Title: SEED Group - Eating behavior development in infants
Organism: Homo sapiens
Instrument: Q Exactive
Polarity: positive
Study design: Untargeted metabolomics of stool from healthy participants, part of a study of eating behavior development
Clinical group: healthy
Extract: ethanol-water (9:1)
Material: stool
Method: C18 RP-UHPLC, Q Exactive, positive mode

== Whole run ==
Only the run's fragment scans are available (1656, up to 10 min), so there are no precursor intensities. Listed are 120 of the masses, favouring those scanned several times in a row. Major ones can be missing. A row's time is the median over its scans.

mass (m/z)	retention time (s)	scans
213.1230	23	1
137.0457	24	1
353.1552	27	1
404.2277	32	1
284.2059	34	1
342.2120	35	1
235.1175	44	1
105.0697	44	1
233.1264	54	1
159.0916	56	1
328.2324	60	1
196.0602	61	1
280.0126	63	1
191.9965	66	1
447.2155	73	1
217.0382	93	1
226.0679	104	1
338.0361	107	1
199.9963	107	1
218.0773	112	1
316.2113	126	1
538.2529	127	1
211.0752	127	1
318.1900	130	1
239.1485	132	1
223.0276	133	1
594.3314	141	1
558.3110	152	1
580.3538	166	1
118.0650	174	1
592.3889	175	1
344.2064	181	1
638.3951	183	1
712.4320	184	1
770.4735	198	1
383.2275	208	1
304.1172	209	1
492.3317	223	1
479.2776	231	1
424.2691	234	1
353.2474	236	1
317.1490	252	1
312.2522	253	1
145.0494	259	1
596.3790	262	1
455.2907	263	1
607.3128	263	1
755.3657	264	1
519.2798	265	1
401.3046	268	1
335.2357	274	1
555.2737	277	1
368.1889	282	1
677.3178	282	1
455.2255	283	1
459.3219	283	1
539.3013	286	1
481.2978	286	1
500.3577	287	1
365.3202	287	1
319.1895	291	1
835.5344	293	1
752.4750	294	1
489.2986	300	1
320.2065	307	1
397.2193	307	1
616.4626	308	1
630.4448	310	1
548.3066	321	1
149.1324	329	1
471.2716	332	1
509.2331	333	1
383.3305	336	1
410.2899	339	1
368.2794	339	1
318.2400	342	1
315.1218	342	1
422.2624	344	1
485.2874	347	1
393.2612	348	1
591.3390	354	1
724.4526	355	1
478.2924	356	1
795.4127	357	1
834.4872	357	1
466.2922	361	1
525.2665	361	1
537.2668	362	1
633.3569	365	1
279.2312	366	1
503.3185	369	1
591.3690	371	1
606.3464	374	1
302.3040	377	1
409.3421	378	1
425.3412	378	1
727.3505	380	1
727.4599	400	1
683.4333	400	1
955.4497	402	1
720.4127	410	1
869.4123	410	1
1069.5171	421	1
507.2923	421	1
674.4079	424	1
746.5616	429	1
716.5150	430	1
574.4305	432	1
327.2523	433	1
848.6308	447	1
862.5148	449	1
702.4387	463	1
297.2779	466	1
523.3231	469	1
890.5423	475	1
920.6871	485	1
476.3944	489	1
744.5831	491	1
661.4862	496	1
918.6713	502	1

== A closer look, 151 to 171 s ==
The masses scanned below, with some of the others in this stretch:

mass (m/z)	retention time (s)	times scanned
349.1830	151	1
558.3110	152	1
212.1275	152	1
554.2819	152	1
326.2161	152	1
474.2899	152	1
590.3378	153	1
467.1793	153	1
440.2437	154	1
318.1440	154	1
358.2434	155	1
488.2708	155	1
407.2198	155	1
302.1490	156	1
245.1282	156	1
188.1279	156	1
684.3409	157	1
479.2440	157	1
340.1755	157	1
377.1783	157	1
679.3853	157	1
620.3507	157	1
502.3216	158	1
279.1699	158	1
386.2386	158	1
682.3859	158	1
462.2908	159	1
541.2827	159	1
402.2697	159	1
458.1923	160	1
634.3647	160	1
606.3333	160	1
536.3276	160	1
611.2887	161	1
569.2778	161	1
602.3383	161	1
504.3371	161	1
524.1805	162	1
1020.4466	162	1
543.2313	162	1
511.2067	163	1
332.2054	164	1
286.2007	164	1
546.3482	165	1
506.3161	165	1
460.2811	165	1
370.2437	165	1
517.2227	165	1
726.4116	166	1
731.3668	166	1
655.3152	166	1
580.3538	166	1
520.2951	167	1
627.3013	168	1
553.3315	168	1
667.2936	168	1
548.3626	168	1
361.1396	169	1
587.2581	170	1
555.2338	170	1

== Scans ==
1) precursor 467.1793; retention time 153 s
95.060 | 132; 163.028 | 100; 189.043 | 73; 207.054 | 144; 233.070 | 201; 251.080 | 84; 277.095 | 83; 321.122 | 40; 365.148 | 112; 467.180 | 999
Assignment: Best ion formula, uncertain: C23H28N2NaO7+. Another ion of the same compound would help confirm this. Confidence 0.64.
Annotated peaks:
95.060 = C5H7N2+
189.043 = C11H6N2Na+
251.080 = C13H12N2NaO2+
277.095 = C15H14N2NaO2+
321.122 = C17H18N2NaO3+
467.180 = C23H28N2NaO7+ precursor

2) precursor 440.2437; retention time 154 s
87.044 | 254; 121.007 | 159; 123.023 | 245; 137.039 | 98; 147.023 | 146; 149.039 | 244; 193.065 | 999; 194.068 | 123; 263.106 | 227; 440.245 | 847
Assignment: Best ion formula, uncertain: C17H39NNaO10+. Another ion of the same compound would help confirm this.

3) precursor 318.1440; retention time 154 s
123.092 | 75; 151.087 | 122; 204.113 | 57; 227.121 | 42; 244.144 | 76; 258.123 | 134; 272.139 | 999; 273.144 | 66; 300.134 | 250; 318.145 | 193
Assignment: Ion C16H20N3O4+, likely [M+H]+ of C16H19N3O4; structure open. Confidence 0.76.
Annotated peaks:
123.092 = C7H11N2+
151.087 = C8H11N2O+
204.113 = C11H14N3O+
244.144 = C14H18N3O+ loss of C2H2O3
258.123 = C14H16N3O2+ loss of C2H4O2
272.139 = C15H18N3O2+ loss of CH2O2
300.134 = C16H18N3O3+ loss of H2O
318.145 = C16H20N3O4+ precursor

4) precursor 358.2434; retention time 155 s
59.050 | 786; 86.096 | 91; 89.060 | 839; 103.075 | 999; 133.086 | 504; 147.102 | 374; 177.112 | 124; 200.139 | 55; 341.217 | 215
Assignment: Likely COCCOCCOCCOCCOCCOCCOCCO (C15H32O8, [M+NH4]+). Confidence 0.79.
Ranked candidates for C15H32O8 [M+NH4]+:
COCCOCCOCCOCCOCCOCCOCCO, p=0.79
other, p=0.21
Annotated peaks:
59.050 = C3H7O+
89.060 = C4H9O2+
103.075 = C5H11O2+ (piece *CCOCCOC)
147.102 = C7H15O3+ (piece *CCOCCOCCOC)
177.112 = C8H17O4+
341.217 = C15H33O8+ loss of NH3

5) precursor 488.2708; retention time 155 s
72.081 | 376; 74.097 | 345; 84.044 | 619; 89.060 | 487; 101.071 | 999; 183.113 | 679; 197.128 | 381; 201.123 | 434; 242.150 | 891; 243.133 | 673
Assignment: Ion C21H38N5O8+, likely [M+H]+ of C21H37N5O8; structure open. Confidence 0.97.
Annotated peaks:
72.081 = C4H10N+
74.097 = C4H12N+
84.044 = C4H6NO+
89.060 = C4H9O2+
101.071 = C4H9N2O+
183.113 = C9H15N2O2+
197.128 = C10H17N2O2+
201.123 = C9H17N2O3+
242.150 = C11H20N3O3+
243.133 = C11H19N2O4+

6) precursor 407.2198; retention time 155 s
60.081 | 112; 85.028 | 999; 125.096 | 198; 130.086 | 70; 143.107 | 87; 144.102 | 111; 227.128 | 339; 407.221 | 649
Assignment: Ion C18H35N2O6S+, likely [M+H]+ of C18H34N2O6S; structure open. Confidence 0.92.
Ranked candidates for C18H34N2O6S [M+H]+:
CCCCCC(CC(=O)OC(CC(=O)[O-])C[N+](C)(C)C)SCC(N)C(=O)O (in silico), p=0.19
other, p=0.81
Annotated peaks:
60.081 = C3H10N+
85.028 = C4H5O2+
125.096 = C8H13O+
130.086 = C6H12NO2+
143.107 = C8H15O2+
144.102 = C7H14NO2+
227.128 = C12H19O4+
407.221 = C18H35N2O6S+ precursor

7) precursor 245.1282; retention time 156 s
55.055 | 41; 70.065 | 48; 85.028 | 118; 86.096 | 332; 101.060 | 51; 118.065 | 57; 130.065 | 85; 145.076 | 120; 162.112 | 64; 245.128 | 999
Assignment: Ion formula C14H17N2O2+; adduct and structure open. Confidence 0.99.
Annotated peaks:
55.055 = C4H7+
70.065 = C4H8N+
85.028 = C4H5O2+
86.096 = C5H12N+
101.060 = C5H9O2+
118.065 = C8H8N+
130.065 = C9H8N+
145.076 = C9H9N2+
245.128 = C14H17N2O2+ precursor

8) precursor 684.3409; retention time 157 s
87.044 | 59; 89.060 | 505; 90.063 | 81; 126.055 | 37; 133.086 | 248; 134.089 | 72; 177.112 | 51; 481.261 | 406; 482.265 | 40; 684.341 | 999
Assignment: Ion C28H55NNaO16+, likely [M+Na]+ of C28H55NO16; structure open. Another ion of the same compound would help confirm this. Confidence 0.83.
Annotated peaks:
87.044 = C4H7O2+
89.060 = C4H9O2+
126.055 = C6H8NO2+
177.112 = C8H17O4+
481.261 = C20H42NaO11+
684.341 = C28H55NNaO16+ precursor

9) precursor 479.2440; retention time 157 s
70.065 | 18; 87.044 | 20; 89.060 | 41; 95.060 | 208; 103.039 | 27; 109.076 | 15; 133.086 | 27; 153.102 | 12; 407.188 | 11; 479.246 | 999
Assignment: Best ion formula, uncertain: C20H40NaO11+. Another ion of the same compound would help confirm this.

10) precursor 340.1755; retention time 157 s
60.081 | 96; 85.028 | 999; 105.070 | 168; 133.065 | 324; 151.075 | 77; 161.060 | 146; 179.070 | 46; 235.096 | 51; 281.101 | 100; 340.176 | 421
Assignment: Ion formula C17H26NO6+; adduct and structure open. Confidence 1.00.
Annotated peaks:
60.081 = C3H10N+
85.028 = C4H5O2+
105.070 = C8H9+
133.065 = C9H9O+
151.075 = C9H11O2+
161.060 = C10H9O2+
179.070 = C10H11O3+
235.096 = C13H15O4+
281.101 = C14H17O6+ loss of C3H9N
340.176 = C17H26NO6+ precursor

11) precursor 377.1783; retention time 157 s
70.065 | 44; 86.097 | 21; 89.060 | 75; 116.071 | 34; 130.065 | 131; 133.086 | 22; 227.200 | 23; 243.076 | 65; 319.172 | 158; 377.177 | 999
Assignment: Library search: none. No formula scored well. Small ions: 130.065 C9H8N+, 116.071 C5H10NO2+, 89.060 C4H9O2+, 86.097 C5H12N+, 70.065 C4H8N+. Commonly read as 130.065 (indole methylene), 89.060 (polyethylene glycol unit), 70.065 (proline immonium), though other structures fit.

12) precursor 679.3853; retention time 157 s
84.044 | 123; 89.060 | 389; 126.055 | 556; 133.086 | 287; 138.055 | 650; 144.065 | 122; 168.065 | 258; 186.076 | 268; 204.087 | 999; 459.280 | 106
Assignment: Elutes with scan 8, and together they fit one molecule, C28H55NO16, as [M+Na]+ there and [M+NH4]+ here. That would make the ion C28H59N2O16+.
Ranked candidates for C28H55NO16 [M+NH4]+:
CC(=O)NC1C(OCCOCCOCCOCCOCCOCCOCCOCCOCCOCCO)OC(CO)C(O)C1O (in silico), p=0.15
CC(=O)NCC1OC(OCCOCCOCCOCCOCCOCCOCCOCCOCCOCCO)C(O)C(O)C1O (in silico), p=0.03
other, p=0.82
Annotated peaks:
84.044 = C4H6NO+
89.060 = C4H9O2+
126.055 = C6H8NO2+
138.055 = C7H8NO2+
144.065 = C6H10NO3+
168.065 = C8H10NO3+
186.076 = C8H12NO4+
204.087 = C8H14NO5+
459.280 = C20H43O11+

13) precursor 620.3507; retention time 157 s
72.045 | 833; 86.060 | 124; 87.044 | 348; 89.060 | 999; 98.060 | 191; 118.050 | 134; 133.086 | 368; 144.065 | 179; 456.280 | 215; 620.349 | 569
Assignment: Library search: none. No formula scored well. Small ions: 144.065 C6H10NO3+, 118.050 C4H8NO3+, 98.060 C5H8NO+, 89.060 C4H9O2+, 87.044 C4H7O2+, 86.060 C4H8NO+, 72.045 C3H6NO+. Commonly read as 89.060 (polyethylene glycol unit), though other structures fit.

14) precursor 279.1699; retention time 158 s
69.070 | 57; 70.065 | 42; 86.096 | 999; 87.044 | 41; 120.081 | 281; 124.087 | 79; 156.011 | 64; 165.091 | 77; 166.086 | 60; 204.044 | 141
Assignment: Ion C15H23N2O3+, likely [M+H]+ of C15H22N2O3; structure open. Confidence 0.95. Class: Carboxylic acids and derivatives.
Ranked candidates for C15H22N2O3 [M+H]+:
H-Ile-Phe, CCC(C)C(N)C(=O)NC(Cc1ccccc1)C(=O)O, p=0.16
H-Leu-Phe-OH, CC(C)CC(N)C(=O)NC(Cc1ccccc1)C(=O)O, p=0.12
other, p=0.72
Annotated peaks:
69.070 = C5H9+
70.065 = C4H8N+
86.096 = C5H12N+
87.044 = C4H7O2+
120.081 = C8H10N+
165.091 = C10H13O2+
166.086 = C9H12NO2+

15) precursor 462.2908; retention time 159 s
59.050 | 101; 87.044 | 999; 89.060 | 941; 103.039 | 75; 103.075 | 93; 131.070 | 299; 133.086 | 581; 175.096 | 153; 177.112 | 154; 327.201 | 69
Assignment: [M+NH4]+ of C19H40O11; a weak lead is OCCOCCOCCOCCOCCOCCOCCOCCOCCOCO or something close to it. Confidence 0.51.
Annotated peaks:
59.050 = C3H7O+
87.044 = C4H7O2+
89.060 = C4H9O2+
103.039 = C4H7O3+
103.075 = C5H11O2+
131.070 = C6H11O3+
175.096 = C8H15O4+
177.112 = C8H17O4+
327.201 = C14H31O8+

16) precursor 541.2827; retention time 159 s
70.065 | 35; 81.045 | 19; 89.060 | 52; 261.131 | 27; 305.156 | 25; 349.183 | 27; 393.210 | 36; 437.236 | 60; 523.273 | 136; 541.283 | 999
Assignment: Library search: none. No formula scored well. Mass differences fit H2O to 523.273. Small ions: 89.060 C4H9O2+, 81.045 C4H5N2+, 70.065 C4H8N+. Commonly read as 89.060 (polyethylene glycol unit), 70.065 (proline immonium), though other structures fit.

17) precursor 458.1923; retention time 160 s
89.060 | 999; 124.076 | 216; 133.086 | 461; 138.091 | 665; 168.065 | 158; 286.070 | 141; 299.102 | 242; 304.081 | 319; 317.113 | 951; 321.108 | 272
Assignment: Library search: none. Ranked ion formulas (unconfirmed): C23H28N3O7+ 0.42. Small ions: 168.065 C8H10NO3+, 138.091 C8H12NO+, 124.076 C7H10NO+, 89.060 C4H9O2+. Commonly read as 89.060 (polyethylene glycol unit), though other structures fit.

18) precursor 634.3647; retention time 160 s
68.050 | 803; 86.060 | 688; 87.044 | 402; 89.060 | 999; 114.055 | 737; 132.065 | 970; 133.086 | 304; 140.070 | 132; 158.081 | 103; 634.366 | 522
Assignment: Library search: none. Ranked ion formulas (unconfirmed): C27H56NO15+ 0.64. Under C27H56NO15+: fragment formulas: 158.081 C7H12NO3+, 140.070 C7H10NO2+, 132.065 C5H10NO3+, 114.055 C5H8NO2+, 89.060 C4H9O2+, 87.044 C4H7O2+, 86.060 C4H8NO+, 68.050 C4H6N+.

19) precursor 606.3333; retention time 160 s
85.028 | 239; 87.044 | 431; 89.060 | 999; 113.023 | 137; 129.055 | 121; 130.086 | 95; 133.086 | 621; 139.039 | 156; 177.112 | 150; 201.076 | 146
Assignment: Best ion formula, uncertain: C25H52NO15+. Confidence 0.69.
Annotated peaks:
85.028 = C4H5O2+
87.044 = C4H7O2+
89.060 = C4H9O2+
113.023 = C5H5O3+
129.055 = C6H9O3+
139.039 = C7H7O3+
177.112 = C8H17O4+
201.076 = C9H13O5+

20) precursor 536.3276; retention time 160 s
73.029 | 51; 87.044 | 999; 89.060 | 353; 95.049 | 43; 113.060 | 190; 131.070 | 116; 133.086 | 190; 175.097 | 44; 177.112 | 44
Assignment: Ion C22H50NO13+, likely [M+NH4]+ of C22H46O13; structure open. Confidence 0.84.
Annotated peaks:
73.029 = C3H5O2+
87.044 = C4H7O2+
89.060 = C4H9O2+
95.049 = C6H7O+
113.060 = C6H9O2+
131.070 = C6H11O3+
175.097 = C8H15O4+
177.112 = C8H17O4+

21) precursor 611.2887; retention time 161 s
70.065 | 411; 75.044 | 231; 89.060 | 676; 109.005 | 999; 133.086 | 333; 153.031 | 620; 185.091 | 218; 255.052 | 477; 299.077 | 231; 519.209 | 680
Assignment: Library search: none. No formula scored well. Small ions: 89.060 C4H9O2+, 75.044 C3H7O2+, 70.065 C4H8N+. Commonly read as 89.060 (polyethylene glycol unit), 70.065 (proline immonium), though other structures fit.

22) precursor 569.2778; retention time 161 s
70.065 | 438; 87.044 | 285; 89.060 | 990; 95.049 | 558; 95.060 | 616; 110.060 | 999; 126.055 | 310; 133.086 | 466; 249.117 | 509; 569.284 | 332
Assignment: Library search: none. No formula scored well. Small ions: 126.055 C6H8NO2+, 110.060 C6H8NO+, 95.060 C5H7N2+, 95.049 C6H7O+, 89.060 C4H9O2+, 87.044 C4H7O2+, 70.065 C4H8N+. Commonly read as 89.060 (polyethylene glycol unit), 70.065 (proline immonium), though other structures fit.

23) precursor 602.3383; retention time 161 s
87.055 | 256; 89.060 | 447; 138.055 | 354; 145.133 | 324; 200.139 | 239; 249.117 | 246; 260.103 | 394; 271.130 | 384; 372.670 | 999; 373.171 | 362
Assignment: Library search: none. No formula scored well. Small ions: 145.133 C7H17N2O+, 138.055 C7H8NO2+, 89.060 C4H9O2+, 87.055 C3H7N2O+. Commonly read as 89.060 (polyethylene glycol unit), though other structures fit.

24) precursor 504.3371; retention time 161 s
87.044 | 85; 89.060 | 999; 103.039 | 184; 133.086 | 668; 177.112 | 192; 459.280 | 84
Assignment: [M+NH4]+ of C22H46O11; best candidate, uncertain: CCOCCOCCOCCOCCOCCOCCOCCOCCOCCOCCO. Confidence 0.63.
Ranked candidates for C22H46O11 [M+NH4]+:
CCOCCOCCOCCOCCOCCOCCOCCOCCOCCOCCO, p=0.63
OCCOCCOCCOCCOCCCCOCCOCCOCCOCCOCCO, p=0.03
other, p=0.34
Annotated peaks:
87.044 = C4H7O2+
89.060 = C4H9O2+
103.039 = C4H7O3+
177.112 = C8H17O4+
459.280 = C20H43O11+ loss of C2H7N

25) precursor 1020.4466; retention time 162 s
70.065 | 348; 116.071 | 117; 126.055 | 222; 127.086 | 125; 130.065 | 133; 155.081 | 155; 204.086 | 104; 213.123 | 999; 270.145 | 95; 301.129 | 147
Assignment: Best ion formula, uncertain: C45H66N9O18+. Confidence 0.51.
Annotated peaks:
70.065 = C4H8N+
116.071 = C5H10NO2+
126.055 = C6H8NO2+
127.086 = C6H11N2O+
130.065 = C9H8N+
155.081 = C7H11N2O2+
204.086 = C8H14NO5+
213.123 = C10H17N2O3+

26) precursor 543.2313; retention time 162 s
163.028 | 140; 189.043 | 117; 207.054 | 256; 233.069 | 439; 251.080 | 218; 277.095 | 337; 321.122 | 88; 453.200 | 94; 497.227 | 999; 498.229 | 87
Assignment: Best ion formula, uncertain: C26H36N2NaO9+. Another ion of the same compound would help confirm this. Confidence 0.73.
Annotated peaks:
233.069 = C13H10N2NaO+
251.080 = C13H12N2NaO2+
277.095 = C15H14N2NaO2+
321.122 = C17H18N2NaO3+
497.227 = C25H34N2NaO7+ loss of CH2O2

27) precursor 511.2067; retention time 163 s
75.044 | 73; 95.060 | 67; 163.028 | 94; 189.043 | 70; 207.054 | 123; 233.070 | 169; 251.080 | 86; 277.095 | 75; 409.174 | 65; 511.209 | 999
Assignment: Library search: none. No formula scored well. Small ions: 95.060 C5H7N2+, 75.044 C3H7O2+.

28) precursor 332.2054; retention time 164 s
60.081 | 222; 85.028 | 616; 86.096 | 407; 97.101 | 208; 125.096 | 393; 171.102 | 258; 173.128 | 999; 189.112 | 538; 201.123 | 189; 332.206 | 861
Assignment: Fragments are those of a acylcarnitine. Mass fits CAR 9:1;O2, C16H29NO6, as [M+H]+.
Annotated peaks:
60.081 = C3H10N+
85.028 = C4H5O2+
86.096 = C5H12N+
97.101 = C7H13+
125.096 = C8H13O+
171.102 = C9H15O3+
189.112 = C9H17O4+
332.206 = C16H30NO6+ precursor

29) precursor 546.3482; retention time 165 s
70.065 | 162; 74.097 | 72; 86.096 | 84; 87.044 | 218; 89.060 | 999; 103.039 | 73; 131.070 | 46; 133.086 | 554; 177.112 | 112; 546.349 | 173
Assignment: Ion C24H52NO12+, likely [M+NH4]+ of C24H48O12; structure open. Confidence 0.87.
Ranked candidates:
C=COCCOCCOCCOCCOCCOCCOCCOCCOCCOCCOCCO as [M+NH4]+, p=0.28
NCCOCCOCCOCCOCCOCCOCCOCCOCCOCCOCCOCCO as [M+H]+, p=0.19
CCOCCOCCOCCOCCOCCOCCOCCOCCOCCOCCOC(C)=O as [M+NH4]+, p=0.08
OCCOCCOCCOCCOCCOCCNCCOCCOCCOCCOCCOCCO as [M+H]+, p=0.04
other, p=0.41
Annotated peaks:
87.044 = C4H7O2+
89.060 = C4H9O2+
103.039 = C4H7O3+
131.070 = C6H11O3+
177.112 = C8H17O4+
546.349 = C24H52NO12+ precursor

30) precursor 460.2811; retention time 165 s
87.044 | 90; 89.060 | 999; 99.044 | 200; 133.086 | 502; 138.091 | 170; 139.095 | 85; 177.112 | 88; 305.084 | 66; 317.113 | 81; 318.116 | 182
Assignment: [M+H]+ of C20H42O11; best candidate, uncertain: decaethylene glycol, OCCOCCOCCOCCOCCOCCOCCOCCOCCOCCO. The selected precursor is its M+1 isotope peak. Confidence 0.56.

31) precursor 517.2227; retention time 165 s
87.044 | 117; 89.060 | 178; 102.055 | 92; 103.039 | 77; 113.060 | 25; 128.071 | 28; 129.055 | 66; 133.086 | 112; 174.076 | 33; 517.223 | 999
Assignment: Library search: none. Ranked ion formulas (unconfirmed): C19H37N2O14+ 0.80. Top candidate: [M+H]+ of C19H36N2O14. Under C19H37N2O14+: assigned product ions: 174.076 C7H12NO4+, 129.055 C6H9O3+, 128.071 C6H10NO2+, 113.060 C6H9O2+, 103.039 C4H7O3+, 102.055 C4H8NO2+, 89.060 C4H9O2+, 87.044 C4H7O2+.

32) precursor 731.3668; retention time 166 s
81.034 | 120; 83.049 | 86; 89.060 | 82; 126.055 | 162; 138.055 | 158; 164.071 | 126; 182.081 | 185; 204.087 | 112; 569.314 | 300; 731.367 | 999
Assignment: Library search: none. No formula scored well. Mass differences fit C6H10O5 to 569.314. Small ions: 138.055 C7H8NO2+, 126.055 C6H8NO2+, 89.060 C4H9O2+, 83.049 C5H7O+, 81.034 C5H5O+. Commonly read as 89.060 (polyethylene glycol unit), though other structures fit.

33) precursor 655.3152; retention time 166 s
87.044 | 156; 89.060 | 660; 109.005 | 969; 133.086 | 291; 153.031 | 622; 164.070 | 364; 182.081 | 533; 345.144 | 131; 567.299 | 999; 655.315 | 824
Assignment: Best ion formula, uncertain: C37H43N4O7+. This spectrum alone may not be enough to confirm it. Confidence 0.55.
Annotated peaks:
87.044 = C4H7O2+
164.070 = C9H10NO2+
182.081 = C9H12NO3+
345.144 = C18H21N2O5+
655.315 = C37H43N4O7+ precursor

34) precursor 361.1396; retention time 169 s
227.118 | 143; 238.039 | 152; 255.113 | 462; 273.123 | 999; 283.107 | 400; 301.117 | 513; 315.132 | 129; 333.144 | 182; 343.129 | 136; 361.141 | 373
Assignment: Ion C18H21N2O6+, likely [M+H]+ of C18H20N2O6; structure open. Confidence 0.95.
Ranked candidates for C18H20N2O6 [M+H]+:
CC1=C(CCC(=O)O)C(=Cc2[nH]c(C=O)c(C)c2CCC(=O)O)NC1=O (in silico), p=0.09
Cc1c(-c2[nH]c(C=O)c(CCC(=O)O)c2C)[nH]c(C=O)c1CCC(=O)O (in silico), p=0.03
Cc1c(C=O)[nH]c(-c2[nH]c(C=O)c(C)c2CCC(=O)O)c1CCC(=O)O (in silico), p=0.03
other, p=0.85
Annotated peaks:
227.118 = C14H15N2O+
255.113 = C15H15N2O2+
273.123 = C15H17N2O3+ loss of C3H4O3
283.107 = C16H15N2O3+ loss of C2H6O3
301.117 = C16H17N2O4+ loss of C2H4O2
315.132 = C17H19N2O4+ loss of CH2O2
333.144 = C17H21N2O5+ loss of CO
343.129 = C18H19N2O5+ loss of H2O
361.141 = C18H21N2O6+ precursor

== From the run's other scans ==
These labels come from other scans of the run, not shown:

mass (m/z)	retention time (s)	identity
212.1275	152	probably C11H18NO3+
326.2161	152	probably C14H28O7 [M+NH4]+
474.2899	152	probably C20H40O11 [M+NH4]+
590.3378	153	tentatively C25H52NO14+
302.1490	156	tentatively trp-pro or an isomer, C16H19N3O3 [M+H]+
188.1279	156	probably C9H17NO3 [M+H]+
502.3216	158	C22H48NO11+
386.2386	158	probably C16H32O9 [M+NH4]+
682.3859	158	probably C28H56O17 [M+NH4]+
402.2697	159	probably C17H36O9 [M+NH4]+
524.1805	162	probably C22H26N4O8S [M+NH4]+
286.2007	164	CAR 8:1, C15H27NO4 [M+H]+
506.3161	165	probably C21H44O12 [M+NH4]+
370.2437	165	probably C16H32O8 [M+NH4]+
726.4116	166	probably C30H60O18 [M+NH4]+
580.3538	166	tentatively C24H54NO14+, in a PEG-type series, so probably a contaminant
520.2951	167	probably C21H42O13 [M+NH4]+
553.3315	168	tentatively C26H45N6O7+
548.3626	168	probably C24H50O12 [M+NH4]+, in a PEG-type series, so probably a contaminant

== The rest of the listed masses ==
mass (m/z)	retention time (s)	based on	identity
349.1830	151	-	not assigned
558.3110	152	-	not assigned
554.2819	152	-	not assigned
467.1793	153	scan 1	tentatively C23H28N2NaO7+
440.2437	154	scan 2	tentatively C17H39NNaO10+
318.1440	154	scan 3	probably C16H19N3O4 [M+H]+
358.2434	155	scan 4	likely COCCOCCOCCOCCOCCOCCOCCO, C15H32O8 [M+NH4]+, usually a lab contaminant
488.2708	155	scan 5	probably C21H37N5O8 [M+H]+
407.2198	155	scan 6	probably C18H34N2O6S [M+H]+
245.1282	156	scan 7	C14H17N2O2+
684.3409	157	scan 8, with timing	probably [M+Na]+ of the molecule that gives 679.3853 (C28H55NO16)
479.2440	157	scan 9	tentatively C20H40NaO11+
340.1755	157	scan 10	C17H26NO6+
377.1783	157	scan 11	not assigned
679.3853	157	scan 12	probably C28H55NO16 [M+NH4]+
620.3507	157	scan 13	not assigned
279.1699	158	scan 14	probably C15H22N2O3 [M+H]+
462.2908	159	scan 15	tentatively OCCOCCOCCOCCOCCOCCOCCOCCOCCOCO or an isomer, C19H40O11 [M+NH4]+, usually a lab contaminant
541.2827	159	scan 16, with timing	probably [M+Na]+ of the molecule that gives 536.3276 (C22H46O13), in a PEG-type series, so probably a contaminant
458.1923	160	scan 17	not assigned
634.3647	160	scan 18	not assigned
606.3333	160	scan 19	tentatively C25H52NO15+
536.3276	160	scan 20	probably C22H46O13 [M+NH4]+, in a PEG-type series, so probably a contaminant
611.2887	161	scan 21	not assigned
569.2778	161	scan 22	not assigned
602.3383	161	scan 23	not assigned
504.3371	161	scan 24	tentatively CCOCCOCCOCCOCCOCCOCCOCCOCCOCCOCCO, C22H46O11 [M+NH4]+, usually a lab contaminant
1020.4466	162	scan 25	tentatively C45H66N9O18+
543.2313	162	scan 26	tentatively C26H36N2NaO9+
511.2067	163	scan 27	not assigned
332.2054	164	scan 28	CAR 9:1;O2, C16H29NO6 [M+H]+
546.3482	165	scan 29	probably C24H48O12 [M+NH4]+
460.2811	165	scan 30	perhaps an isotope peak of C20H43O11+
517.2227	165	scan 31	not assigned
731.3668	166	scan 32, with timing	probably [M+Na]+ of the molecule that gives 726.4116 (C30H60O18)
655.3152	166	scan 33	tentatively C37H43N4O7+
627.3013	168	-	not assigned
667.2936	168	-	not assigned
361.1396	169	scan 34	probably C18H20N2O6 [M+H]+
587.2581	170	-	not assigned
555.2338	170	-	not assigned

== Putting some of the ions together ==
- At 157 s, 2 masses probably come from one molecule, C28H55NO16: 679.3853 [M+NH4]+ and 684.3409 [M+Na]+.
- At 160 s, 2 masses probably come from one molecule, C22H46O13, in a PEG-type series, so probably a contaminant: 536.3276 [M+NH4]+ and 541.2827 [M+Na]+.
- At 166 s, 2 masses probably come from one molecule, C30H60O18: 726.4116 [M+NH4]+ and 731.3668 [M+Na]+.